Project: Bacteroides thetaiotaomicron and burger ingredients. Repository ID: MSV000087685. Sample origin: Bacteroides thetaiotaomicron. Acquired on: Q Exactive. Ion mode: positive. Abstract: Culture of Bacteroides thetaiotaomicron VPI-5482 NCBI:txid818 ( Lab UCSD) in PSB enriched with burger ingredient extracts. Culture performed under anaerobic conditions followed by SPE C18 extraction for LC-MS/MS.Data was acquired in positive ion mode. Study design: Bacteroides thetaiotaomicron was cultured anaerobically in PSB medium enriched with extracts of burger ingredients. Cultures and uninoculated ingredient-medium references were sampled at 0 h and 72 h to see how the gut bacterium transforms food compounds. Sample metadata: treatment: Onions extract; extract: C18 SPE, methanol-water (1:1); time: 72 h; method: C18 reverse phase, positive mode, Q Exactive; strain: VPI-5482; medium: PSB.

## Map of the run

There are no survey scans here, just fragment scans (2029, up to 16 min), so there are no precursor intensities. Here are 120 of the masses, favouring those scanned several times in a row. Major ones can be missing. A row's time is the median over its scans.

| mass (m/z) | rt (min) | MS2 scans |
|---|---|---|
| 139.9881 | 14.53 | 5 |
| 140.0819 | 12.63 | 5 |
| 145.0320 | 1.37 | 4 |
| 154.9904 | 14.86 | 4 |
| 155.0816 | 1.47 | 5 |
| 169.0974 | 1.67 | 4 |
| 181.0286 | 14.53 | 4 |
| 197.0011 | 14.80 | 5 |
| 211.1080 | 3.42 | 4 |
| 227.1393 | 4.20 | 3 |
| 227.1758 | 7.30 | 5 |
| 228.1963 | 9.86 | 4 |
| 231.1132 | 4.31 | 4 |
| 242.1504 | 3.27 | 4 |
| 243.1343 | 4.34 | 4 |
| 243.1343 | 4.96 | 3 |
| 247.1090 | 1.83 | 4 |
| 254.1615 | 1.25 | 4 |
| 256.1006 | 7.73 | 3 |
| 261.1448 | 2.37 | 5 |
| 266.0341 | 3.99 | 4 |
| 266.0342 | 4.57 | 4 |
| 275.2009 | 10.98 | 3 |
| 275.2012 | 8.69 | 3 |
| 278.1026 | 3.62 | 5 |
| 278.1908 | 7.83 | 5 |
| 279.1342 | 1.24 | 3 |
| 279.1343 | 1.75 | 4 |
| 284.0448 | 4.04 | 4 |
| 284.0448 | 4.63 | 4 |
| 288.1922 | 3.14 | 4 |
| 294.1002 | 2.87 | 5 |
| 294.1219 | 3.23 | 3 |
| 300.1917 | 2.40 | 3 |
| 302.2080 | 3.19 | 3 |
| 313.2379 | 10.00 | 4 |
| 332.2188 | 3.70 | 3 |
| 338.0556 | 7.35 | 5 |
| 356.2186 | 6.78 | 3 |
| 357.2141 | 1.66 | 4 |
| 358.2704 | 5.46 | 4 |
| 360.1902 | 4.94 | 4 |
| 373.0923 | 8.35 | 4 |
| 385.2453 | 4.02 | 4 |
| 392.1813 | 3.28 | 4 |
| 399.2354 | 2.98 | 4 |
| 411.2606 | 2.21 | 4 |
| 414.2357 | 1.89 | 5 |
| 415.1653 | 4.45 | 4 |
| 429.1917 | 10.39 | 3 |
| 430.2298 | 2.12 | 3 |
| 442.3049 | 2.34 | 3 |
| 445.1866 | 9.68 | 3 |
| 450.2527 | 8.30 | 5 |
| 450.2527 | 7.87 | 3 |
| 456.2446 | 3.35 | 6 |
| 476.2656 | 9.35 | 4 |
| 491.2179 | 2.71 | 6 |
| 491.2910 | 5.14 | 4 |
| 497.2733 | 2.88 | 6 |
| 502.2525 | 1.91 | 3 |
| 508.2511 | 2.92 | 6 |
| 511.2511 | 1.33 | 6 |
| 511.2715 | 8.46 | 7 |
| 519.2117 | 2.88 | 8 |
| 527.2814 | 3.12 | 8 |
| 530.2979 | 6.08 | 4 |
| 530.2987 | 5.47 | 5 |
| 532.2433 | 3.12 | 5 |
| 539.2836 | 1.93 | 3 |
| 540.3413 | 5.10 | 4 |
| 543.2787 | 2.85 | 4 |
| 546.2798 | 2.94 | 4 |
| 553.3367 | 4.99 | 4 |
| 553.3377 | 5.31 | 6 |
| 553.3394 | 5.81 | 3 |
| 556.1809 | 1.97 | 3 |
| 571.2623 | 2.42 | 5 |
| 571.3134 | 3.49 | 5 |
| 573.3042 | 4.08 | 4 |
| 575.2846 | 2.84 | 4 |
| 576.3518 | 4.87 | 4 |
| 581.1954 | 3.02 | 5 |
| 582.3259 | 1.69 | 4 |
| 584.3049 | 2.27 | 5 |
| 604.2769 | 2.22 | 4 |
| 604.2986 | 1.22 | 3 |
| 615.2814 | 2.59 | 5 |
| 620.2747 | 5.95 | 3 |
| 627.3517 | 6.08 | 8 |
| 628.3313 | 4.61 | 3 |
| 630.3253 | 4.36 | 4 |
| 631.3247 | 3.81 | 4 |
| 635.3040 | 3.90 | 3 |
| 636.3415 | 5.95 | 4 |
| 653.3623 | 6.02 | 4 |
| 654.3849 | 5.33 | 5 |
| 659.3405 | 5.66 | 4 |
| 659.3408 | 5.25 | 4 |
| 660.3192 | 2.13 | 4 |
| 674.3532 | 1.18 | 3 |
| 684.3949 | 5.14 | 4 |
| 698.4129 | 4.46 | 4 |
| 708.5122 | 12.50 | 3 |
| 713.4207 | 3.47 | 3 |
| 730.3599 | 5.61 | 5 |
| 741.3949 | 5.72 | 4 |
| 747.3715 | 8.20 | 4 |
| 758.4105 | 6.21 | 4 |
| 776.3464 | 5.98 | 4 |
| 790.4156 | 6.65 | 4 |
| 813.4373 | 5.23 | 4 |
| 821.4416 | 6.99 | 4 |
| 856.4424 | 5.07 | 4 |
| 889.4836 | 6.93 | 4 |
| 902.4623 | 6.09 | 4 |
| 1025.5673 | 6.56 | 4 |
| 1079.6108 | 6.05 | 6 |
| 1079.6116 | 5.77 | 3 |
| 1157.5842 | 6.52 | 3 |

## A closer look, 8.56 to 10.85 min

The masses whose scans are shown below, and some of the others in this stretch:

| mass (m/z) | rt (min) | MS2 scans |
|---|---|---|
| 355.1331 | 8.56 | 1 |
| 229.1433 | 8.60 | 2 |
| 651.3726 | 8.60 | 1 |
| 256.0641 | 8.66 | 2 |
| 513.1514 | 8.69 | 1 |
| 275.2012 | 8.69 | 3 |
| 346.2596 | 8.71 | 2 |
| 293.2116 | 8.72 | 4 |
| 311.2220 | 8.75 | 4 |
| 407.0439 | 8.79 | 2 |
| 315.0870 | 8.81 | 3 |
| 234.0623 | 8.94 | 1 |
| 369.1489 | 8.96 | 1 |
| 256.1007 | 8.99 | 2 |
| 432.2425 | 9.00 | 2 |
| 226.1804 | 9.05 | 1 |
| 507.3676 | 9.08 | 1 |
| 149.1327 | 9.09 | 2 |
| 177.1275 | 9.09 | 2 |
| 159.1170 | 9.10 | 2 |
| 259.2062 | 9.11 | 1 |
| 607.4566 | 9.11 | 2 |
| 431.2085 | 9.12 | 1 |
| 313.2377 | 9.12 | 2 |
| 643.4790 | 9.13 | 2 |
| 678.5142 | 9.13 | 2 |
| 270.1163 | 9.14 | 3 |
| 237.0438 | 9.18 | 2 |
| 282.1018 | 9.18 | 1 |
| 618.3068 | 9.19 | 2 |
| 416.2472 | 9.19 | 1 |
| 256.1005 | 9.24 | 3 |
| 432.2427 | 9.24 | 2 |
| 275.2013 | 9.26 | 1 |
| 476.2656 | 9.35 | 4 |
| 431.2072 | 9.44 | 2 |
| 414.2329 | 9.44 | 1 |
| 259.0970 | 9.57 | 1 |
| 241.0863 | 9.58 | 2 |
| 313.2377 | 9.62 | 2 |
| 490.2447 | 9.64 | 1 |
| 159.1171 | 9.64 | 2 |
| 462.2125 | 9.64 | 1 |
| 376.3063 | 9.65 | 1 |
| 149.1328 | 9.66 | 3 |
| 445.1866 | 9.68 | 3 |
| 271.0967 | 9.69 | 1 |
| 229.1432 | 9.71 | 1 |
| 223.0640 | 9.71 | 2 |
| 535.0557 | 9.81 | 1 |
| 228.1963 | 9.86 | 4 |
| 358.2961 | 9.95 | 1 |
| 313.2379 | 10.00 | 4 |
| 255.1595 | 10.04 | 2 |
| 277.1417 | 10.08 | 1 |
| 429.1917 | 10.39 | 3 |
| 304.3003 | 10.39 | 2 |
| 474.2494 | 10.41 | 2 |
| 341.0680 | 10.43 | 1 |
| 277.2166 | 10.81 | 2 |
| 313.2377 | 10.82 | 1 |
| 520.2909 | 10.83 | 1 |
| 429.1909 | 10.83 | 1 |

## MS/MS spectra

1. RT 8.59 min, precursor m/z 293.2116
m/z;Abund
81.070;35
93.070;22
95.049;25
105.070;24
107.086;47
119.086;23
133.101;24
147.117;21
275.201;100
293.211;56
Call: Ion formula C18H29O3+; adduct and structure open. Likely class: Fatty Acyls.
Peaks: 81.070 C6H9+; 93.070 C7H9+; 95.049 C6H7O+; 105.070 C8H9+; 107.086 C8H11+; 119.086 C9H11+; 133.101 C10H13+; 147.117 C11H15+; 275.201 C18H27O2+; 293.211 C18H29O3+ (precursor)

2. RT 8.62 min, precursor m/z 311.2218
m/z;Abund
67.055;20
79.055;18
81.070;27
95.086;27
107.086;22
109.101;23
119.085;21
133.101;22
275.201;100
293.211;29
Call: Ion formula C18H31O4+; adduct and structure open. Likely class: Fatty Acyls.
Peaks: 67.055 C5H7+; 79.055 C6H7+; 81.070 C6H9+; 95.086 C7H11+; 107.086 C8H11+; 109.101 C8H13+; 119.085 C9H11+; 133.101 C10H13+; 275.201 C18H27O2+; 293.211 C18H29O3+

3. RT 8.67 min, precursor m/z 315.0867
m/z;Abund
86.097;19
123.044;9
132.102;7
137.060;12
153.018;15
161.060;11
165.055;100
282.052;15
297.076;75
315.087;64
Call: Neutral losses: H2O to 297.076. Small ions: 132.102 C6H14NO2+, 123.044 C7H7O2+, 86.097 C5H12N+. Formula: undetermined. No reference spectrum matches.

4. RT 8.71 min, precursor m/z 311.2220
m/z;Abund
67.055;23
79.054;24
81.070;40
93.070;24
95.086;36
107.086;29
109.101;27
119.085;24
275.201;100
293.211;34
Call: Ion formula C18H31O4+; adduct and structure open. Likely class: Fatty Acyls.
Peaks: 67.055 C5H7+; 79.054 C6H7+; 81.070 C6H9+; 93.070 C7H9+; 95.086 C7H11+; 107.086 C8H11+; 109.101 C8H13+; 119.085 C9H11+; 275.201 C18H27O2+; 293.211 C18H29O3+

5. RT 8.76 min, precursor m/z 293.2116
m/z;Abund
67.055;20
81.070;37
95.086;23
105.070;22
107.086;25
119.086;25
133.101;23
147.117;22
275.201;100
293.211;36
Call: Ion formula C18H29O3+; adduct and structure open.
Peaks: 67.055 C5H7+; 81.070 C6H9+; 95.086 C7H11+; 105.070 C8H9+; 107.086 C8H11+; 119.086 C9H11+; 133.101 C10H13+; 147.117 C11H15+; 275.201 C18H27O2+; 293.211 C18H29O3+ (precursor)

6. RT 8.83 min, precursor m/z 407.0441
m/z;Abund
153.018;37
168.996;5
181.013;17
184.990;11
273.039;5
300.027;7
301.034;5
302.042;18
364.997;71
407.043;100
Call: Neutral losses: C3H6 to 364.997. Candidate ion formulas, none certain: C18H15O9S+, score 0.77. If right, neutral C18H14O9S, [M+H]+. Under C18H15O9S+: assigned product ions: 364.997 C15H9O9S+, 301.034 C15H9O7+, 273.039 C14H9O6+, 184.990 C7H5O4S+, 181.013 C8H5O5+, 168.996 C7H5O3S+, 153.018 C7H5O4+. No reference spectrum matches.

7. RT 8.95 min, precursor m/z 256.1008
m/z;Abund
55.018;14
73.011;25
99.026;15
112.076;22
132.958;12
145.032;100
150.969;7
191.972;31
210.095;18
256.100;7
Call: Neutral losses: CH2O2 to 210.095. Small ions: 112.076 C6H10NO+. Formula: undetermined. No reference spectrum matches.

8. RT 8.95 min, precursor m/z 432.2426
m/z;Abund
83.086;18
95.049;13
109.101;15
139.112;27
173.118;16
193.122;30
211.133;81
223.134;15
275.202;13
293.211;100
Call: Best ion formula, uncertain: C21H38NO6S+.
Peaks: 83.086 C6H11+; 95.049 C6H7O+; 109.101 C8H13+; 139.112 C9H15O+; 173.118 C9H17O3+; 193.122 C12H17O2+; 211.133 C12H19O3+; 275.202 C18H27O2+; 293.211 C18H29O3+

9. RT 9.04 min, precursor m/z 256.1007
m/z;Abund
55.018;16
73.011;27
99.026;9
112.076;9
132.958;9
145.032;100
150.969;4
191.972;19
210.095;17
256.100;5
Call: Neutral losses: CH2O2 to 210.095. Candidate ion formulas, none certain: C12H18NO3S+, score 0.89. If right, neutral C12H17NO3S, [M+H]+. Under C12H18NO3S+: assigned product ions: 210.095 C11H16NOS+, 145.032 C6H9O2S+, 112.076 C6H10NO+, 99.026 C5H7S+, 73.011 C3H5S+, 55.018 C3H3O+. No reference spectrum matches.

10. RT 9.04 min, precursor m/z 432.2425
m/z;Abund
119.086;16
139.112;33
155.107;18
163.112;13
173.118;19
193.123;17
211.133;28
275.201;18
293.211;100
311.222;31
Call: Best ion formula, uncertain: C21H38NO6S+.
Peaks: 119.086 C9H11+; 139.112 C9H15O+; 155.107 C9H15O2+; 163.112 C11H15O+; 173.118 C9H17O3+; 193.123 C12H17O2+; 211.133 C12H19O3+; 275.201 C18H27O2+; 293.211 C18H29O3+; 311.222 C18H31O4+

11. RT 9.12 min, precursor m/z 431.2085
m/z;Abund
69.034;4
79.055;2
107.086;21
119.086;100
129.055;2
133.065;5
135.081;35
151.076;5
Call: Best ion formula, uncertain: C24H31O7+.
Peaks: 107.086 C8H11+; 119.086 C9H11+; 133.065 C9H9O+; 135.081 C9H11O+; 151.076 C9H11O2+

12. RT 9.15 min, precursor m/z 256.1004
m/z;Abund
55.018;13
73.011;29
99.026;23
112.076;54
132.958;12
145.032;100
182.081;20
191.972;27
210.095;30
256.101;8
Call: Neutral losses: CH2O2 to 210.095. Candidate ion formulas, none certain: C12H18NO3S+, score 0.86. If right, neutral C12H17NO3S, [M+H]+. Under C12H18NO3S+: assigned ions: 210.095 C11H16NOS+, 182.081 C9H12NO3+, 145.032 C6H9O2S+, 112.076 C6H10NO+, 99.026 C5H7S+, 73.011 C3H5S+, 55.018 C3H3O+. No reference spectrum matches.

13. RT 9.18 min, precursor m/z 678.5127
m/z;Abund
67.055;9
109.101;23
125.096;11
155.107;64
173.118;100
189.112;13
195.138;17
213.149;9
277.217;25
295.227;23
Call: Best ion formula, uncertain: C36H72NO10+.
Peaks: 67.055 C5H7+; 109.101 C8H13+; 125.096 C8H13O+; 155.107 C9H15O2+; 173.118 C9H17O3+; 189.112 C9H17O4+; 195.138 C12H19O2+; 213.149 C12H21O3+; 277.217 C18H29O2+; 295.227 C18H31O3+

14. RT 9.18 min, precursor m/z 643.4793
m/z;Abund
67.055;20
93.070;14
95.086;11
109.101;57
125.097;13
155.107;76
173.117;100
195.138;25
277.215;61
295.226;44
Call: Best ion formula, uncertain: C36H67O9+. Another ion of the same compound would help confirm this.
Peaks: 67.055 C5H7+; 93.070 C7H9+; 95.086 C7H11+; 109.101 C8H13+; 125.097 C8H13O+; 155.107 C9H15O2+; 173.117 C9H17O3+; 195.138 C12H19O2+; 295.226 C18H31O3+

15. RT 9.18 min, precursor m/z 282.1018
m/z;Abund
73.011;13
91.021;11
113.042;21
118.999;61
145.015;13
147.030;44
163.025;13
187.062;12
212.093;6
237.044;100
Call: Neutral losses: C2H7N to 237.044. Formula: undetermined. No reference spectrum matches.

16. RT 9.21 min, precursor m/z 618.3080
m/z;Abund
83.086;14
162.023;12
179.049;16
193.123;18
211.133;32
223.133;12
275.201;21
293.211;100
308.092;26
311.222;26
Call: Small ions: 83.086 C6H11+. Formula: undetermined. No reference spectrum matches.

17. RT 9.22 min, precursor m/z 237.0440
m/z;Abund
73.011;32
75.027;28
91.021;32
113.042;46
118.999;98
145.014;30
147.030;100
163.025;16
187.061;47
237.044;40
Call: Likely formula C9H16OS3 ([M+H]+, ion C9H17OS3+).
Peaks: 73.011 C3H5S+; 75.027 C3H7S+; 91.021 C3H7OS+; 113.042 C6H9S+; 118.999 C4H7S2+; 145.014 C6H9S2+; 147.030 C6H11S2+; 163.025 C6H11OS2+; 187.061 C9H15S2+; 237.044 C9H17OS3+ (precursor)

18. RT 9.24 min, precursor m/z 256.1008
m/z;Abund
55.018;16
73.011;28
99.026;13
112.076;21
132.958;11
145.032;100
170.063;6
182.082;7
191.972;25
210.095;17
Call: Neutral losses: CH2O2 to 210.095. Candidate ion formulas, none certain: C12H18NO3S+, score 0.53. If right, neutral C12H17NO3S, [M+H]+. Under C12H18NO3S+: fragment formulas: 210.095 C11H16NOS+, 182.082 C9H12NO3+, 170.063 C8H12NOS+, 145.032 C6H9O2S+, 112.076 C6H10NO+, 99.026 C5H7S+, 73.011 C3H5S+, 55.018 C3H3O+. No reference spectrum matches.

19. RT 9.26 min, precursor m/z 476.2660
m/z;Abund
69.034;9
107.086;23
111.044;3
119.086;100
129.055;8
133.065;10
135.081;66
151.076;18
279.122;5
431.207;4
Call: Best ion formula, uncertain: C26H38NO7+.
Peaks: 69.034 C4H5O+; 107.086 C8H11+; 119.086 C9H11+; 129.055 C6H9O3+; 133.065 C9H9O+; 135.081 C9H11O+; 151.076 C9H11O2+; 279.122 C15H19O5+; 431.207 C24H31O7+

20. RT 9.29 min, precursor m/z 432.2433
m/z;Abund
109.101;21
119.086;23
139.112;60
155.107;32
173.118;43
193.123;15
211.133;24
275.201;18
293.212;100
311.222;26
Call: Best ion formula, uncertain: C21H38NO6S+.
Peaks: 109.101 C8H13+; 119.086 C9H11+; 139.112 C9H15O+; 155.107 C9H15O2+; 173.118 C9H17O3+; 193.123 C12H17O2+; 211.133 C12H19O3+; 275.201 C18H27O2+; 293.212 C18H29O3+; 311.222 C18H31O4+

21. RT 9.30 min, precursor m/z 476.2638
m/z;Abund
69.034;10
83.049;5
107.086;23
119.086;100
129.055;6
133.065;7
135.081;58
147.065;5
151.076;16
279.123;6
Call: Best ion formula, uncertain: C26H38NO7+.
Peaks: 69.034 C4H5O+; 83.049 C5H7O+; 107.086 C8H11+; 119.086 C9H11+; 129.055 C6H9O3+; 133.065 C9H9O+; 135.081 C9H11O+; 147.065 C6H11O4+; 151.076 C9H11O2+; 279.123 C15H19O5+

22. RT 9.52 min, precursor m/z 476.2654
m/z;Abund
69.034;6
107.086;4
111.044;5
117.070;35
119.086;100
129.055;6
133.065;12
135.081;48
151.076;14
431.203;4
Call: Best ion formula, uncertain: C26H38NO7+.
Peaks: 69.034 C4H5O+; 107.086 C8H11+; 111.044 C6H7O2+; 117.070 C9H9+; 119.086 C9H11+; 129.055 C6H9O3+; 133.065 C9H9O+; 135.081 C9H11O+; 151.076 C9H11O2+

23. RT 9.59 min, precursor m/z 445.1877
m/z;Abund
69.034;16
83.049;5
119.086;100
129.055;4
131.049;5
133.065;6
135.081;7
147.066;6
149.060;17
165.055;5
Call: Likely formula C24H28O8 ([M+H]+, ion C24H29O8+).
Peaks: 69.034 C4H5O+; 83.049 C5H7O+; 119.086 C9H11+; 129.055 C6H9O3+; 131.049 C9H7O+; 133.065 C9H9O+; 135.081 C9H11O+; 147.066 C6H11O4+; 149.060 C9H9O2+; 165.055 C9H9O3+

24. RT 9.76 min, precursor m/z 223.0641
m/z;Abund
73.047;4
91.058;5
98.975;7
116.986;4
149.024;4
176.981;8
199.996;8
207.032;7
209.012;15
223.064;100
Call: Formula: undetermined. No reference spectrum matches.

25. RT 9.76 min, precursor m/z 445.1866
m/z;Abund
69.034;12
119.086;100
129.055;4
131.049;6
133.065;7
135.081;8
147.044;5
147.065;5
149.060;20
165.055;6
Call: Likely formula C24H28O8 ([M+H]+, ion C24H29O8+).
Peaks: 69.034 C4H5O+; 119.086 C9H11+; 129.055 C6H9O3+; 131.049 C9H7O+; 133.065 C9H9O+; 135.081 C9H11O+; 147.044 C9H7O2+; 147.065 C6H11O4+; 149.060 C9H9O2+; 165.055 C9H9O3+

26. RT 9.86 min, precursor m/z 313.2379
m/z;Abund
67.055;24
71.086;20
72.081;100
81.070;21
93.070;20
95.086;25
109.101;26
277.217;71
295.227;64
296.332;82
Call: Ion formula C18H33O4+; adduct and structure open.
Peaks: 67.055 C5H7+; 71.086 C5H11+; 81.070 C6H9+; 93.070 C7H9+; 95.086 C7H11+; 109.101 C8H13+; 277.217 C18H29O2+; 295.227 C18H31O3+

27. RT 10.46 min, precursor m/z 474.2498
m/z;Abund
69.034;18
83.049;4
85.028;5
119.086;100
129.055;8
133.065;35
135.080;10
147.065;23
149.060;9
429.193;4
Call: Candidate ion formulas, none certain: C26H36NO7+, score 0.86. Under C26H36NO7+: assigned product ions: 149.060 C9H9O2+, 147.065 C6H11O4+, 135.080 C9H11O+, 133.065 C9H9O+, 129.055 C6H9O3+, 119.086 C9H11+, 85.028 C4H5O2+, 69.034 C4H5O+. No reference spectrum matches.

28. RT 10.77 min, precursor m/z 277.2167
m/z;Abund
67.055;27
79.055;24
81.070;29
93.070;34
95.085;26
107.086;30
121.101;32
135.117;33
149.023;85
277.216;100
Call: Ion formula C18H29O2+; adduct and structure open. Likely class: Fatty Acyls.
Peaks: 67.055 C5H7+; 79.055 C6H7+; 81.070 C6H9+; 93.070 C7H9+; 95.085 C7H11+; 107.086 C8H11+; 121.101 C9H13+; 135.117 C10H15+; 277.216 C18H29O2+ (precursor)

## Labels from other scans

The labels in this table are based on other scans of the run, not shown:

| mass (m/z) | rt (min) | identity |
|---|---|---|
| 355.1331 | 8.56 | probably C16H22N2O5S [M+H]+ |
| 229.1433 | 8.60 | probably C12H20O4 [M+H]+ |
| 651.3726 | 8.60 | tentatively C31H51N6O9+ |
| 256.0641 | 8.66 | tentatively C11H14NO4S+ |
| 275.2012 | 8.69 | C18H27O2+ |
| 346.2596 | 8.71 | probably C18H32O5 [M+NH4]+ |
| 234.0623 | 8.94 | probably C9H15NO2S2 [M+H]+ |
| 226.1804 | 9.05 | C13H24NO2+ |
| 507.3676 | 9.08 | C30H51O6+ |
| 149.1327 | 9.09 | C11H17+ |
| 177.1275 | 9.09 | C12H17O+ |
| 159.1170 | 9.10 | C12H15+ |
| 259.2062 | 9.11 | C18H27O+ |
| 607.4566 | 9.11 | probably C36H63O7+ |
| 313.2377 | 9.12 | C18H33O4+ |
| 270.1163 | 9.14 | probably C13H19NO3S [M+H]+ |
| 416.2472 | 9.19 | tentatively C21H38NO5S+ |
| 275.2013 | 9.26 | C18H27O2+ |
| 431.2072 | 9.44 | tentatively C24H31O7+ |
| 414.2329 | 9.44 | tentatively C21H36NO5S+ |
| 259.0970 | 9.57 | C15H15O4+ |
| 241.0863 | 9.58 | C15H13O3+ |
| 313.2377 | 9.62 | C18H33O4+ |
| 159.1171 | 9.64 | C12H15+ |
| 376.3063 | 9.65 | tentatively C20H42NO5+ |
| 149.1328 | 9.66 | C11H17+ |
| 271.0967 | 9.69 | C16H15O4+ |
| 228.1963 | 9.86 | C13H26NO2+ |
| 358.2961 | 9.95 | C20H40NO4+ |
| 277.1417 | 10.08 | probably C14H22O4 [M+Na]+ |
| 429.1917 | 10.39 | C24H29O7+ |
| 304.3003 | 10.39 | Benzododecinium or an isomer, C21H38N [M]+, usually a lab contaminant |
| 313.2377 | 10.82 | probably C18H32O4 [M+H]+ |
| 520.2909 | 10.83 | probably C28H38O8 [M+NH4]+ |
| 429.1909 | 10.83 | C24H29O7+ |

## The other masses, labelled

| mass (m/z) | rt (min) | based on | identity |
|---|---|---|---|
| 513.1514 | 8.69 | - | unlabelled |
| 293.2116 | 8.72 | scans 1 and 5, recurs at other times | C18H29O3+ (perhaps background, or a peak's tail) |
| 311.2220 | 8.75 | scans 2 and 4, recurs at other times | C18H31O4+ (perhaps background, or a peak's tail) |
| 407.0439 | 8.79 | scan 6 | unlabelled |
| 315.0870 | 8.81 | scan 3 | unlabelled |
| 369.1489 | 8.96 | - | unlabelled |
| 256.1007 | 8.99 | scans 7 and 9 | unlabelled |
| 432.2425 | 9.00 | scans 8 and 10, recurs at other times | tentatively C21H38NO6S+ (perhaps background, or a peak's tail) |
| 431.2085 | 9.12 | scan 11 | tentatively C24H31O7+ |
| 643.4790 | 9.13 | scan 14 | tentatively C36H67O9+ |
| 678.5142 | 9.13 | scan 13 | tentatively C36H72NO10+ |
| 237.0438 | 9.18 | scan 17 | probably C9H16OS3 [M+H]+ |
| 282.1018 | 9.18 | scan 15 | unlabelled |
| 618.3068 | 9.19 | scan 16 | unlabelled |
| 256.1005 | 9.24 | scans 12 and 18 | unlabelled |
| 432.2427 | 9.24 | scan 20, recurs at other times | tentatively C21H38NO6S+ (perhaps background, or a peak's tail) |
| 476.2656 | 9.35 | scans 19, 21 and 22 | tentatively C26H38NO7+ |
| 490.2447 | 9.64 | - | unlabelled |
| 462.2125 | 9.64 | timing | probably [M+NH4]+ of the molecule that gives 445.1866 (C24H28O8) |
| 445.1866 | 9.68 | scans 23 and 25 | probably C24H28O8 [M+H]+ |
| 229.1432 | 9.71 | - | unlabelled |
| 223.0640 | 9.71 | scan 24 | unlabelled |
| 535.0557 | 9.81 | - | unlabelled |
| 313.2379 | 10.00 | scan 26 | C18H33O4+ |
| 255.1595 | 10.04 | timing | probably [M+H]+ of the molecule that gives 277.1417 (C14H22O4) |
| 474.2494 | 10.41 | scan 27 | unlabelled |
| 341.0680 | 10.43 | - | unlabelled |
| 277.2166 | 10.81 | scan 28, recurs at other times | C18H29O2+ (perhaps background, or a peak's tail) |

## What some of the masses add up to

- At 9.68 min, 2 masses probably come from one molecule, C24H28O8: 445.1866 [M+H]+ and 462.2125 [M+NH4]+.
- At 10.08 min, 2 masses probably come from one molecule, C14H22O4: 277.1417 [M+Na]+ and 255.1595 [M+H]+.